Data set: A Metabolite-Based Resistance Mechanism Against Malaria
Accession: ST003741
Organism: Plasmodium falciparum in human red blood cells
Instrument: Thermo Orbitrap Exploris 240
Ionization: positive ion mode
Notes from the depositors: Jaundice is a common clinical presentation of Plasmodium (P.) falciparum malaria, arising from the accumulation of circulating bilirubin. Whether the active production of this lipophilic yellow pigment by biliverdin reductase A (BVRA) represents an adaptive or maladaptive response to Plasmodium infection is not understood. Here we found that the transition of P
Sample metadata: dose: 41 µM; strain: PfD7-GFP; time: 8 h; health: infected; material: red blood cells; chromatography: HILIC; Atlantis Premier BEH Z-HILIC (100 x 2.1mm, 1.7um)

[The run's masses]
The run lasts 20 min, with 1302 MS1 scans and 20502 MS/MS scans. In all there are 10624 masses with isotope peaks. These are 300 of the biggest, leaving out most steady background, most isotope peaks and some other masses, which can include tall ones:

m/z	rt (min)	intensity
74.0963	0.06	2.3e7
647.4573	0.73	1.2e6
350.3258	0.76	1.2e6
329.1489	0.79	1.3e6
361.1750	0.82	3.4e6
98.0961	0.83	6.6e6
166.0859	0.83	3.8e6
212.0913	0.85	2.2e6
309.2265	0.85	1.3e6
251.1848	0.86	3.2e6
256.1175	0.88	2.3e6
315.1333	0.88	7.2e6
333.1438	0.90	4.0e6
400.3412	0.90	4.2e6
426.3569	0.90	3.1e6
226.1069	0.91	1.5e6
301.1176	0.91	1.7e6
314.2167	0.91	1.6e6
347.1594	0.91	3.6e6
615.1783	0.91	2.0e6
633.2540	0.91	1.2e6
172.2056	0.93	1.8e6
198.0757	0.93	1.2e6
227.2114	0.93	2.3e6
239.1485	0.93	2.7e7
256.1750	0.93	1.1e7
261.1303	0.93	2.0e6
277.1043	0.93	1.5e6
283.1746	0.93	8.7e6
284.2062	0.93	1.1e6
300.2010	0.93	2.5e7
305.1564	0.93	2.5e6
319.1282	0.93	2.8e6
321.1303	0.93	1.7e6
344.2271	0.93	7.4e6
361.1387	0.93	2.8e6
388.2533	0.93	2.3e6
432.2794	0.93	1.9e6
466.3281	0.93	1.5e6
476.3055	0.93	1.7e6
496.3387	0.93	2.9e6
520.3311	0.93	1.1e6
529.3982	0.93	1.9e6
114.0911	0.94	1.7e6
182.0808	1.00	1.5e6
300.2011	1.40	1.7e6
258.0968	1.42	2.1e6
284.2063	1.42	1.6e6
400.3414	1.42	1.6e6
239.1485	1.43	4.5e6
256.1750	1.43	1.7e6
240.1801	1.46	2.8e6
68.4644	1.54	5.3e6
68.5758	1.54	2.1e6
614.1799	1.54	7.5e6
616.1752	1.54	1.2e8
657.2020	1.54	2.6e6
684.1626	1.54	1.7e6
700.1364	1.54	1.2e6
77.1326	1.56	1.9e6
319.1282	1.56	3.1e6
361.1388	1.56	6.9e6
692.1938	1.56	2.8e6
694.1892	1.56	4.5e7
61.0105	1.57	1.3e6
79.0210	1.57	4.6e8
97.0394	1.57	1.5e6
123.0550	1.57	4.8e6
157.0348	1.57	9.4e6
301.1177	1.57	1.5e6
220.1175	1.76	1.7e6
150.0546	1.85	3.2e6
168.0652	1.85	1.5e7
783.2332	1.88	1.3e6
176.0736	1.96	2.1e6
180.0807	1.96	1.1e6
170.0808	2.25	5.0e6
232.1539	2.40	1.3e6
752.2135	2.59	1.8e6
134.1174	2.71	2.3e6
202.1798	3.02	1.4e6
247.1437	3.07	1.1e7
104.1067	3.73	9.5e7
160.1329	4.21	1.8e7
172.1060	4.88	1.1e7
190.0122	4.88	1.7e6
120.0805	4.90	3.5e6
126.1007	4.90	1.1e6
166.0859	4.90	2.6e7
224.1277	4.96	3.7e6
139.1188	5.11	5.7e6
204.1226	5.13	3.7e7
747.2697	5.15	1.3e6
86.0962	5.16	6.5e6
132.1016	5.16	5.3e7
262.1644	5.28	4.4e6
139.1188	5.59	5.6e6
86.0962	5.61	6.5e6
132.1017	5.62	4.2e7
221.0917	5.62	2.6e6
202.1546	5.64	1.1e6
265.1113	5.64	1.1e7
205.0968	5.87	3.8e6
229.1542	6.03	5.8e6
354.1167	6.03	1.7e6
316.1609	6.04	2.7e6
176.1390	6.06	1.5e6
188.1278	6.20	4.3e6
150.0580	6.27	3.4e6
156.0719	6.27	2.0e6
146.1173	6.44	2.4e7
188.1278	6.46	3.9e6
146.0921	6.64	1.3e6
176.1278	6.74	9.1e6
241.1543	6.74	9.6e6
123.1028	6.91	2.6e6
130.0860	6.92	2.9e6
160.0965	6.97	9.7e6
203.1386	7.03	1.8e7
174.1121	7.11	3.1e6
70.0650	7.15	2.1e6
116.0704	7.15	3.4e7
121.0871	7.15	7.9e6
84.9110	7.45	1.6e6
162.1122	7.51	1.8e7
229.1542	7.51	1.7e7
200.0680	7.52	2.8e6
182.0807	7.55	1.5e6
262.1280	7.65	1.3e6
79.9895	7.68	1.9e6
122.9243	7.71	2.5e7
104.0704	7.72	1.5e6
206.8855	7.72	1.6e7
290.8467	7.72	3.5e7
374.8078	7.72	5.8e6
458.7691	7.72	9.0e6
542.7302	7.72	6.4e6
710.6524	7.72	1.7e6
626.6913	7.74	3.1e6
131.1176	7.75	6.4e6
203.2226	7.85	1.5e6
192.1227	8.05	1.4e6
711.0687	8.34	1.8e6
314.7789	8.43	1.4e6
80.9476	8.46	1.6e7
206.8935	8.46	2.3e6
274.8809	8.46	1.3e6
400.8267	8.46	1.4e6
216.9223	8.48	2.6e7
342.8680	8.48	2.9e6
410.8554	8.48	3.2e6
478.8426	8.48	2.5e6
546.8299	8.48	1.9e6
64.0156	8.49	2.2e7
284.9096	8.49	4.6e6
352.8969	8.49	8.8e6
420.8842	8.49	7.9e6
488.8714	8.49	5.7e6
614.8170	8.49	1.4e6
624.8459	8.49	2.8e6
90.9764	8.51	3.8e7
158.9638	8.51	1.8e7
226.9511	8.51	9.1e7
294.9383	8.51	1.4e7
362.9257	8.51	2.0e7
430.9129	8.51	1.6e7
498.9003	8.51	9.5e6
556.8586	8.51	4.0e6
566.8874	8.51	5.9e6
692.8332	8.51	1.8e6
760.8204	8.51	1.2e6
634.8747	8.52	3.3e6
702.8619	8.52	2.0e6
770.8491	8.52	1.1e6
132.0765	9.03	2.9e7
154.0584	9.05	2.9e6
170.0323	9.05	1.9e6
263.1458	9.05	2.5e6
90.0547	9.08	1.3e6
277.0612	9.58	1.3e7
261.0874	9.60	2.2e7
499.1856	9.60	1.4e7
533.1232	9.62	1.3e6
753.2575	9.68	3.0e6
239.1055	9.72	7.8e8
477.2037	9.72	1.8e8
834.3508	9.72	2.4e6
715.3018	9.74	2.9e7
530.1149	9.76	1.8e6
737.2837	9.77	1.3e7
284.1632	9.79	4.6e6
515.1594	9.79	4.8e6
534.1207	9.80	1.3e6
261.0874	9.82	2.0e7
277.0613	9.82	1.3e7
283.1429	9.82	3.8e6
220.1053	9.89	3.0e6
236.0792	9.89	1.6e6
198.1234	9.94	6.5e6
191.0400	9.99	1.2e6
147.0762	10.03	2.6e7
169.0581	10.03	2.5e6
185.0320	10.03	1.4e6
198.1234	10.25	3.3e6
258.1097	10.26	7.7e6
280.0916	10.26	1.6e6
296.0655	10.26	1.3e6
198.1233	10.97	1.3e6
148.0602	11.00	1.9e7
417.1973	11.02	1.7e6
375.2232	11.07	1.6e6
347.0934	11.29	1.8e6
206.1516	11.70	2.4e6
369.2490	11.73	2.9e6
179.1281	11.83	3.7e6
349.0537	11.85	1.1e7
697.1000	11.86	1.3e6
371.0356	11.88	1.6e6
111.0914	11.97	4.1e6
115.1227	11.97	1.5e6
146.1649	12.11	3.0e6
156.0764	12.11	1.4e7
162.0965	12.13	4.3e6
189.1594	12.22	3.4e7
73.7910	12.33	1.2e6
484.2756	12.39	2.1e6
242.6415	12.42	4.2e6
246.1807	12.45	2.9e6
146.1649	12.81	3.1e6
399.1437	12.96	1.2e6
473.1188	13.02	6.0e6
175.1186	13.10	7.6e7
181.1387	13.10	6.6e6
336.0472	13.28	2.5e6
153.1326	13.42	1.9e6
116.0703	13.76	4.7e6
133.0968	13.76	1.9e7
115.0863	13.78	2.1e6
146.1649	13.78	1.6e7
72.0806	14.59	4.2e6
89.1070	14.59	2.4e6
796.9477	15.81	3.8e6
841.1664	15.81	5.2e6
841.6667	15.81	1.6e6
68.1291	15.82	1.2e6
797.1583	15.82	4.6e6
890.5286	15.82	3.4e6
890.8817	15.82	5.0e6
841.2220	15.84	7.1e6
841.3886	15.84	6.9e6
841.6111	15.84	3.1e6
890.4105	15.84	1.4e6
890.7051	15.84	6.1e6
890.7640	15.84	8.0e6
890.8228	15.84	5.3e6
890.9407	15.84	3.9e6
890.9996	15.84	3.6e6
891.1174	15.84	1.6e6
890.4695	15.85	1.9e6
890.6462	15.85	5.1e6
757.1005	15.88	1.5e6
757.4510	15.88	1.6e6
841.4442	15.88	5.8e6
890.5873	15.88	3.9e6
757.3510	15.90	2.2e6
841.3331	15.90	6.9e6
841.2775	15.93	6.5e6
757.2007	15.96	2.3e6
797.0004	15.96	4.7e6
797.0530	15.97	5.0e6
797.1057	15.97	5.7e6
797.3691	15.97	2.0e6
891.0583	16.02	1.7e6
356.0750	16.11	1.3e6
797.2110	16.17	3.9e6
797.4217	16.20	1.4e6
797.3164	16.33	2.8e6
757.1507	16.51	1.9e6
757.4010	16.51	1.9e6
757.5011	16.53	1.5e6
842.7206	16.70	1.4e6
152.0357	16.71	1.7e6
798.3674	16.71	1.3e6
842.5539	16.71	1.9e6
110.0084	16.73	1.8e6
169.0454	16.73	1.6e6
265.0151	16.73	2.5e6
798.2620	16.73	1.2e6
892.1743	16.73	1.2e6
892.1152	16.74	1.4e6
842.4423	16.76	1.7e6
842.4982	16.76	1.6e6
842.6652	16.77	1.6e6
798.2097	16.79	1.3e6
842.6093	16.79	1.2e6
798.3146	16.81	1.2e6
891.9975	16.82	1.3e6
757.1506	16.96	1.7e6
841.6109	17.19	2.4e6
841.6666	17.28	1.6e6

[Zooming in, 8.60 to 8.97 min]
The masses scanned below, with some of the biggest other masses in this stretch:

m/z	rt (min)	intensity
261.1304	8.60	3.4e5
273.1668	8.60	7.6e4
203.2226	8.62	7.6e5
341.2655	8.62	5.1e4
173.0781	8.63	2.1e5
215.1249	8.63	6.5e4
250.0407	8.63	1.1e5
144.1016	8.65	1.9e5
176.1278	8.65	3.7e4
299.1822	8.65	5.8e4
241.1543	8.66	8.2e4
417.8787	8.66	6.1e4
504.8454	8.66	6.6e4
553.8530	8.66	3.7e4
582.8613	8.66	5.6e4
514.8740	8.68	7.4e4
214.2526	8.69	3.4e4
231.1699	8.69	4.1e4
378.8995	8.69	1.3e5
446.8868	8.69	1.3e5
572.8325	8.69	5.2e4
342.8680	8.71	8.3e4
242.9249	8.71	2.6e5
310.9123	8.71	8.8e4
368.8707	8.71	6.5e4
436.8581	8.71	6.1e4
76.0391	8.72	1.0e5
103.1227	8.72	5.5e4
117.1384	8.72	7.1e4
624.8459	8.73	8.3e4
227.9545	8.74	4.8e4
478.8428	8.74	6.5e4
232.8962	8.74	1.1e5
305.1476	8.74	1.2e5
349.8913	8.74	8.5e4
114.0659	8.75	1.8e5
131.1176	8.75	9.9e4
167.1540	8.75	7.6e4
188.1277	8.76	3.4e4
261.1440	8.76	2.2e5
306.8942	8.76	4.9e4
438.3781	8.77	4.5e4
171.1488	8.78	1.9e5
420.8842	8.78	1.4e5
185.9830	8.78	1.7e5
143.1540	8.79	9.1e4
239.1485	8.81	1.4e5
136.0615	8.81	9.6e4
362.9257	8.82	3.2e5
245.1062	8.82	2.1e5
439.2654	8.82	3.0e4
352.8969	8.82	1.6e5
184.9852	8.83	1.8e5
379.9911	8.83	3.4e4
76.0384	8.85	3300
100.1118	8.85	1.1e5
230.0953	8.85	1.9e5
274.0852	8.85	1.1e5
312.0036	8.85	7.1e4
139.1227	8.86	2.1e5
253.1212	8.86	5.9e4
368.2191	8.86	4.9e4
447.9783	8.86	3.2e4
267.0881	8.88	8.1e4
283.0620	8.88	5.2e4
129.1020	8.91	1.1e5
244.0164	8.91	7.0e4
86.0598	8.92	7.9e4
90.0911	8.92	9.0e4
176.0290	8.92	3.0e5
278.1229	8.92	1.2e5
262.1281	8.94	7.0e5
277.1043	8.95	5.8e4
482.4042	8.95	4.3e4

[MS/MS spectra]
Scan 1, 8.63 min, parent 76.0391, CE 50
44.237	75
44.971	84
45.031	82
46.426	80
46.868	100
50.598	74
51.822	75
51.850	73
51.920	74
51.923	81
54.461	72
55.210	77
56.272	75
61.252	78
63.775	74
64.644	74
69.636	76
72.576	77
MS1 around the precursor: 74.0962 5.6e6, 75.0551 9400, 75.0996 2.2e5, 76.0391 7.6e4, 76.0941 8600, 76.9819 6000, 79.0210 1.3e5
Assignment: Tentative composition C2H6NO2+. This scan alone may not settle the call. Some main peaks are unassigned, so the spectrum may be mixed.

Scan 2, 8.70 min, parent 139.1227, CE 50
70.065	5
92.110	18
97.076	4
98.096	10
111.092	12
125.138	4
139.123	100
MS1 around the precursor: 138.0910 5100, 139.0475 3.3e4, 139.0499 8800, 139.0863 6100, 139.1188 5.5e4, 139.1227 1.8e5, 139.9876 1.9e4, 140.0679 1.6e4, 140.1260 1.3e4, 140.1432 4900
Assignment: Ion formula C8H15N2+; adduct and structure open.
Annotated peaks:
70.065 C4H8N+
97.076 C5H9N2+
98.096 C6H12N+
111.092 C6H11N2+
139.123 precursor

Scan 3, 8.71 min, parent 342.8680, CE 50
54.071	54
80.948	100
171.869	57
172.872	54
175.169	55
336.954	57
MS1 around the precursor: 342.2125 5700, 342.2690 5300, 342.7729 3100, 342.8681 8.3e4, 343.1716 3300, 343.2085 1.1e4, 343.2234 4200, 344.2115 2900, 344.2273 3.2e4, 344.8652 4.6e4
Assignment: Reads as inorganic or metal-containing ion.

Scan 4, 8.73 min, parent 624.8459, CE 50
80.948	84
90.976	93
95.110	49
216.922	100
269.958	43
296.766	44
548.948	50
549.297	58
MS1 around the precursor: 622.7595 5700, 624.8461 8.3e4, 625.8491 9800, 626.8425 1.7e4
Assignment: Reads as inorganic or metal-containing ion.

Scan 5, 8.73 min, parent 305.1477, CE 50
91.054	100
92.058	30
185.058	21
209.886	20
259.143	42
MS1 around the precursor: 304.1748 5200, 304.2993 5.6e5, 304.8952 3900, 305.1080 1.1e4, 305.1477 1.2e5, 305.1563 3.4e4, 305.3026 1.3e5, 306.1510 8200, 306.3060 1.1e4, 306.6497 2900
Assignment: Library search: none. Formula: undetermined. Neutral losses: CH2O2 to 259.143. Fragments with one fitting formula: 91.054 C7H7+. Possible markers: 91.054 (benzyl or tropylium). The spectrum may be mixed.

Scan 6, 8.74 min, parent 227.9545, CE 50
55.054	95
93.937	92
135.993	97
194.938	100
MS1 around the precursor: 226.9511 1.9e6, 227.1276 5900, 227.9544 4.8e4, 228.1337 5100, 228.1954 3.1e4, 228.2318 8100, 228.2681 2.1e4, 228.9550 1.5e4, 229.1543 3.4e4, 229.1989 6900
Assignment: Reads as inorganic or metal-containing ion. This scan alone may not settle the call. The spectrum may be mixed.

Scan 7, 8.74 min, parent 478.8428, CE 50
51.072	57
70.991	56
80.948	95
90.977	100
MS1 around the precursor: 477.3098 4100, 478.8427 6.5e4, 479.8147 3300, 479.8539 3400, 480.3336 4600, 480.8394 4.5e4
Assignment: Reads as inorganic or metal-containing ion. This scan alone may not settle the call.

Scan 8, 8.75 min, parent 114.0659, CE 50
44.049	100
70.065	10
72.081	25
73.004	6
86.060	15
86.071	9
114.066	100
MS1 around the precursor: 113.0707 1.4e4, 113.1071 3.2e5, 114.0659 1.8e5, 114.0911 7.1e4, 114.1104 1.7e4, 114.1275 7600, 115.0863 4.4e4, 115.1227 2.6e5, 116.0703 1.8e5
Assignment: [M+H]+ of C4H7N3O, probably Creatinine, CN1CC(=O)NC1=N. Class: Carboxylic acids and derivatives.
Ranked candidates for C4H7N3O [M+H]+:
Creatinine, CN1CC(=O)NC1=N, p=87%
other, p=13%
Annotated peaks:
44.049 C2H6N+
86.071 C3H8N3+
114.066 precursor

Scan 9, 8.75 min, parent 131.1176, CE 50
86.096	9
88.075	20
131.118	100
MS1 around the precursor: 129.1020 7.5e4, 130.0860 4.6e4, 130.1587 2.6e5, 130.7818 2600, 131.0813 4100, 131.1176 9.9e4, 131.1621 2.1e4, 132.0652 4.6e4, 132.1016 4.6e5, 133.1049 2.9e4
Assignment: Ion formula C6H15N2O+; adduct and structure open. This scan alone may not settle the call.
Annotated peaks:
86.096 C5H12N+
88.075 C4H10NO+
131.118 precursor

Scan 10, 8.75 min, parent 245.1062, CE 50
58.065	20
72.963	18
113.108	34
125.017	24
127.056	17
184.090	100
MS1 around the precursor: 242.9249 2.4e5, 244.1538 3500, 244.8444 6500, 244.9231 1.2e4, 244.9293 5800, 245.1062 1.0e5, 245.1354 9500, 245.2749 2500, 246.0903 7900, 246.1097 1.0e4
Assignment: Ion formula C9H17N4O2S+; adduct and structure open. This scan alone may not settle the call.
Annotated peaks:
58.065 C3H8N+
113.108 C6H13N2+
125.017 C5H5N2S+
184.090 C8H14N3S+

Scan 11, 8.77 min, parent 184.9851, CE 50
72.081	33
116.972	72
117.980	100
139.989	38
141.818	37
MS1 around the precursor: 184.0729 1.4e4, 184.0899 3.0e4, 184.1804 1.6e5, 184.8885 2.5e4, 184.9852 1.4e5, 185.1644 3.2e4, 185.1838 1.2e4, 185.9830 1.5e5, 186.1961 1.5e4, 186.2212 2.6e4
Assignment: Reads as inorganic or metal-containing ion.

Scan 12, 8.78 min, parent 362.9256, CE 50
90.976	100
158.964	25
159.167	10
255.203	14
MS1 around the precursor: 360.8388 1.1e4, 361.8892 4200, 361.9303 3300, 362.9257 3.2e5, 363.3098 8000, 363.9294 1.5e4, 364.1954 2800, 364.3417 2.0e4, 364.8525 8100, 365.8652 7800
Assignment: Reads as salt cluster ion.

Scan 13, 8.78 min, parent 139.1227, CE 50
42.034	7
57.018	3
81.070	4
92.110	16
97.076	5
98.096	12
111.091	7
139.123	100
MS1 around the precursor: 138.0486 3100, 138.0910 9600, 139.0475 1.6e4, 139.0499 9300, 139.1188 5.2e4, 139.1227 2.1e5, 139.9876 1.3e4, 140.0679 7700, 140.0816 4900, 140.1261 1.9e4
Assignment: Ion formula C8H15N2+; adduct and structure open.
Annotated peaks:
42.034 C2H4N+
81.070 C6H9+
97.076 C5H9N2+
98.096 C6H12N+
111.091 C6H11N2+
139.123 precursor

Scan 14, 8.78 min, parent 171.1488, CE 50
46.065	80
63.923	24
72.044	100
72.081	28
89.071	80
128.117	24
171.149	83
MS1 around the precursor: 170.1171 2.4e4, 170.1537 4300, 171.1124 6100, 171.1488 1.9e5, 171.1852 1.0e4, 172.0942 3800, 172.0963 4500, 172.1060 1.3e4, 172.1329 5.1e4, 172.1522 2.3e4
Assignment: [M+H]+ of C9H18N2O, probably 3-Cyclohexyl-1,1-dimethylurea, CN(C)C(=O)NC1CCCCC1.
Ranked candidates for C9H18N2O [M+H]+:
3-Cyclohexyl-1,1-dimethylurea, CN(C)C(=O)NC1CCCCC1, p=87%
other, p=13%
Annotated peaks:
46.065 C2H8N+
72.044 C3H6NO+
72.081 C4H10N+
89.071 C3H9N2O+
171.149 precursor

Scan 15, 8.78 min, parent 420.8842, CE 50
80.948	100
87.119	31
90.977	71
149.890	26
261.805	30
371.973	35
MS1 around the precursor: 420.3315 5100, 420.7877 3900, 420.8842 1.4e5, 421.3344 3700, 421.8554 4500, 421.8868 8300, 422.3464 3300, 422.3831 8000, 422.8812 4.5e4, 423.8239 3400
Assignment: Reads as inorganic or metal-containing ion.

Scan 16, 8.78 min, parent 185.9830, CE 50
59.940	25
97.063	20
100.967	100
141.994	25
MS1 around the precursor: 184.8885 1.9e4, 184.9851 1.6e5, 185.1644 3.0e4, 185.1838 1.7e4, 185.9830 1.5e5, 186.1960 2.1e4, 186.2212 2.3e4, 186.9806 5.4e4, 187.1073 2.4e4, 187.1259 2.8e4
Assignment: Reads as inorganic or metal-containing ion.

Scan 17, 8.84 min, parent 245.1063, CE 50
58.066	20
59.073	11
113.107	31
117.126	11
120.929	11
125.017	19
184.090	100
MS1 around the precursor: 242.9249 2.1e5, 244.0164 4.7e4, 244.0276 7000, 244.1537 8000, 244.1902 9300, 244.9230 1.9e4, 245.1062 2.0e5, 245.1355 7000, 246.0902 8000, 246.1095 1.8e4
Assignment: Ion formula C9H17N4O2S+; adduct and structure open. This scan alone may not settle the call.
Annotated peaks:
58.066 C3H8N+
113.107 C6H13N2+
117.126 C7H17O+
125.017 C5H5N2S+
184.090 C8H14N3S+

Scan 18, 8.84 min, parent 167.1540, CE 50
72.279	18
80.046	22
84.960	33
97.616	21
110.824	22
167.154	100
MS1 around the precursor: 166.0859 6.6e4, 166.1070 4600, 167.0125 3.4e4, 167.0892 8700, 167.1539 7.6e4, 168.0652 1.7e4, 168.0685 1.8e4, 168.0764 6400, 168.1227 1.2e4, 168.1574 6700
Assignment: Ion formula C10H19N2+; adduct and structure open. This scan alone may not settle the call. Some main peaks are unassigned, so the spectrum may be mixed.

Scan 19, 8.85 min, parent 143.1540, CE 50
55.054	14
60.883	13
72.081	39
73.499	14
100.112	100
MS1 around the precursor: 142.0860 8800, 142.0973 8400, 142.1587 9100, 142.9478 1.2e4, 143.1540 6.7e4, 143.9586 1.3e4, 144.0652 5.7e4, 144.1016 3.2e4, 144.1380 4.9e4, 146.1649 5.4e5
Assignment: Ion formula C8H19N2+; adduct and structure open.
Annotated peaks:
55.054 C4H7+
72.081 C4H10N+
100.112 C6H14N+

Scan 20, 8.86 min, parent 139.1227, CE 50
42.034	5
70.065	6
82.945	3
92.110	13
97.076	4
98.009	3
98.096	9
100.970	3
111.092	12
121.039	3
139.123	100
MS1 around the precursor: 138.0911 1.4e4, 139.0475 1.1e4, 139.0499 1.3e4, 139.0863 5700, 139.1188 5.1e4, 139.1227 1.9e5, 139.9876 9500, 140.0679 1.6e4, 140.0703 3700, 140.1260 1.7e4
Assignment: Ion formula C8H15N2+; adduct and structure open.
Annotated peaks:
42.034 C2H4N+
70.065 C4H8N+
97.076 C5H9N2+
98.096 C6H12N+
111.092 C6H11N2+
139.123 precursor

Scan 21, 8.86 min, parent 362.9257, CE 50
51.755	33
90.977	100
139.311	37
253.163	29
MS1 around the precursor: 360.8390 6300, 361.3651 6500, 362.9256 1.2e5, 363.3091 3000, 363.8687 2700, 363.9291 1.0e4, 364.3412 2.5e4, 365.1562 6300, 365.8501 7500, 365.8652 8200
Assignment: Reads as salt cluster ion. This scan alone may not settle the call.

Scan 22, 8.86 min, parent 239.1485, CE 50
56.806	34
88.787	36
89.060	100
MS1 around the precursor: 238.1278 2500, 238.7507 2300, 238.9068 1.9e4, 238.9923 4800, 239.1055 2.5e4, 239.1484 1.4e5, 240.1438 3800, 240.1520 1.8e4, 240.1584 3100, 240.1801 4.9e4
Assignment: Ion formula C10H23O6+; adduct and structure open. This scan alone may not settle the call.
Ranked candidates for C10H22O6 [M+H]+:
pentaethylene glycol, OCCOCCOCCOCCOCCO, p=42%
other, p=58%
Annotated peaks:
89.060 C4H9O2+

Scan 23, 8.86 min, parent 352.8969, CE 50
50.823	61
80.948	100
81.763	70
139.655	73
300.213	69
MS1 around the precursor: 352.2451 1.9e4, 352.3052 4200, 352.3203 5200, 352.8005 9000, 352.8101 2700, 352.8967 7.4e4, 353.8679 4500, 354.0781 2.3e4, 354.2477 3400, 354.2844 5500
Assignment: Reads as inorganic or metal-containing ion. This scan alone may not settle the call.

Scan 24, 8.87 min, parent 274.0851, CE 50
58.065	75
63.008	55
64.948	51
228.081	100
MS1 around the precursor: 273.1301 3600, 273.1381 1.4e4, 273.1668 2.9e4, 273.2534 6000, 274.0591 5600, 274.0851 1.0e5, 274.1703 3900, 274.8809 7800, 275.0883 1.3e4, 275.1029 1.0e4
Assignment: Ion formula C10H16N3O4S+; adduct and structure open.
Ranked candidates for C10H15N3O4S [M+H]+:
Cn1cc(S(=O)(=O)N2CCCC(C(=O)O)C2)cn1, p=11%
other, p=89%
Annotated peaks:
58.065 C3H8N+
63.008 CH3O3+
228.081 C9H14N3O2S+

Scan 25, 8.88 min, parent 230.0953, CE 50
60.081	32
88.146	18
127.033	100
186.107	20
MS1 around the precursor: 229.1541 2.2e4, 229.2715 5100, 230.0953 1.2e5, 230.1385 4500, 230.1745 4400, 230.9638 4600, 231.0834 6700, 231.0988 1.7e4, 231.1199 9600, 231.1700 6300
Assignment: Ion formula C9H16N3O2S+; adduct and structure open. Class: Carboxylic acids and derivatives.
Annotated peaks:
60.081 C3H10N+
127.033 C5H7N2S+

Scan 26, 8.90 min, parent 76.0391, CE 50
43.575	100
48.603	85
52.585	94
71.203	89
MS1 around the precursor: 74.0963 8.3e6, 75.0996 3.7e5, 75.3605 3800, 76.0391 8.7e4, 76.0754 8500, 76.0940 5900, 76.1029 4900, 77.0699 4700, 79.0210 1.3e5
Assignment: Tentative composition C2H6NO2+. This scan alone may not settle the call. Some main peaks are unassigned, so the spectrum may be mixed.

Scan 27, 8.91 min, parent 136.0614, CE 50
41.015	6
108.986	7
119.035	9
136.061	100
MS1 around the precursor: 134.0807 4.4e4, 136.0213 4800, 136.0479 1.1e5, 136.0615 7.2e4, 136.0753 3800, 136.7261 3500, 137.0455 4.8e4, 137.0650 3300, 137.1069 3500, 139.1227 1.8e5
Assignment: Ion formula C5H6N5+; adduct and structure open. The spectrum may be mixed.

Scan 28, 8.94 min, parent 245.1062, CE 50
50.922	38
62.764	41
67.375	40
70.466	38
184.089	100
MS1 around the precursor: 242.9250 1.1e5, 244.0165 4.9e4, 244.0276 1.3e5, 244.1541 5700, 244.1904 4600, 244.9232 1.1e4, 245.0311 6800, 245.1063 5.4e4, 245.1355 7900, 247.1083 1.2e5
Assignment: Ion formula C9H17N4O2S+; adduct and structure open. This scan alone may not settle the call. Some main peaks are unassigned, so the spectrum may be mixed.

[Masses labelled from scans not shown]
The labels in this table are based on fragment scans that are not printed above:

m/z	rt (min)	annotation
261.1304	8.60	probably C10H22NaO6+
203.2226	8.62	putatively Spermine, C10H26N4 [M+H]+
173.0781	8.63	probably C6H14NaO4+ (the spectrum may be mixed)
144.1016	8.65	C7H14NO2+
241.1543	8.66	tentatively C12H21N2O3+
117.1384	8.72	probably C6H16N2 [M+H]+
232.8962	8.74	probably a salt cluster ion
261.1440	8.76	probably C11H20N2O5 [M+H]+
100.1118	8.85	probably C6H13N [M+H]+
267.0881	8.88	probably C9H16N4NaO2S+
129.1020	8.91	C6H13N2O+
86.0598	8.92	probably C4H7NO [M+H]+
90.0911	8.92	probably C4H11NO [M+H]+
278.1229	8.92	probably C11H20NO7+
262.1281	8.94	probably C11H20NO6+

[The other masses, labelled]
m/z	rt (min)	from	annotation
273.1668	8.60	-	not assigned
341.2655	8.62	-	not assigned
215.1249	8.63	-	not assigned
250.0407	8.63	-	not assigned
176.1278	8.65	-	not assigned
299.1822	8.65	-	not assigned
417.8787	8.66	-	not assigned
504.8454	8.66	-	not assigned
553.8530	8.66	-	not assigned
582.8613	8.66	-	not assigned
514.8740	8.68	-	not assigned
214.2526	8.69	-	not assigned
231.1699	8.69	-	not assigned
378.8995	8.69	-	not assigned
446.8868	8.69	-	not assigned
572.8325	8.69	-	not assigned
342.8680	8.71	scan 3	probably an inorganic or metal-containing ion
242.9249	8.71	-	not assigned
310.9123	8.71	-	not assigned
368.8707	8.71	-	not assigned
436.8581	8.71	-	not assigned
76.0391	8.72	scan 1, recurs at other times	tentatively C2H6NO2+ (the spectrum may be mixed) (perhaps background, or a peak's tail)
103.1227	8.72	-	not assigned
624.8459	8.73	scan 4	probably an inorganic or metal-containing ion
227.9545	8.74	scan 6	probably an inorganic or metal-containing ion
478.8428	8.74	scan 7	probably an inorganic or metal-containing ion
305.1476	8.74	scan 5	not assigned
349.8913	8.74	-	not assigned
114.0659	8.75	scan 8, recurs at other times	likely Creatinine, C4H7N3O [M+H]+ (perhaps background, or a peak's tail)
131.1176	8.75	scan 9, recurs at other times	probably C6H15N2O+ (perhaps background, or a peak's tail)
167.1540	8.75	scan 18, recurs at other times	probably C10H19N2+ (the spectrum may be mixed) (perhaps background, or a peak's tail)
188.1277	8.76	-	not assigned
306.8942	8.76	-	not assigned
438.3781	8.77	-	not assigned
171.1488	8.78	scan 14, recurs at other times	likely 3-Cyclohexyl-1,1-dimethylurea, C9H18N2O [M+H]+ (perhaps background, or a peak's tail)
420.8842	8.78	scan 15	probably an inorganic or metal-containing ion
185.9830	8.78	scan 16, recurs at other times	probably an inorganic or metal-containing ion (perhaps background, or a peak's tail)
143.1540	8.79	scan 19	C8H19N2+
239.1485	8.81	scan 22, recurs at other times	probably C10H23O6+ (perhaps background, or a peak's tail)
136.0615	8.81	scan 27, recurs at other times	probably C5H6N5+ (the spectrum may be mixed) (perhaps background, or a peak's tail)
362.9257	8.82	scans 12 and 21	probably a salt cluster ion
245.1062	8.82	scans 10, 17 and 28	probably C9H17N4O2S+
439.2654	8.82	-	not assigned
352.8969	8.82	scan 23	probably an inorganic or metal-containing ion
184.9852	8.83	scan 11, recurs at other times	probably an inorganic or metal-containing ion (perhaps background, or a peak's tail)
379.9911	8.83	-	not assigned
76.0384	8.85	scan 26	tentatively C2H6NO2+ (the spectrum may be mixed)
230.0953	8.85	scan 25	C9H16N3O2S+
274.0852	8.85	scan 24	C10H16N3O4S+
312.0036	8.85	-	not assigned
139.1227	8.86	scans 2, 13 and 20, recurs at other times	C8H15N2+ (perhaps background, or a peak's tail)
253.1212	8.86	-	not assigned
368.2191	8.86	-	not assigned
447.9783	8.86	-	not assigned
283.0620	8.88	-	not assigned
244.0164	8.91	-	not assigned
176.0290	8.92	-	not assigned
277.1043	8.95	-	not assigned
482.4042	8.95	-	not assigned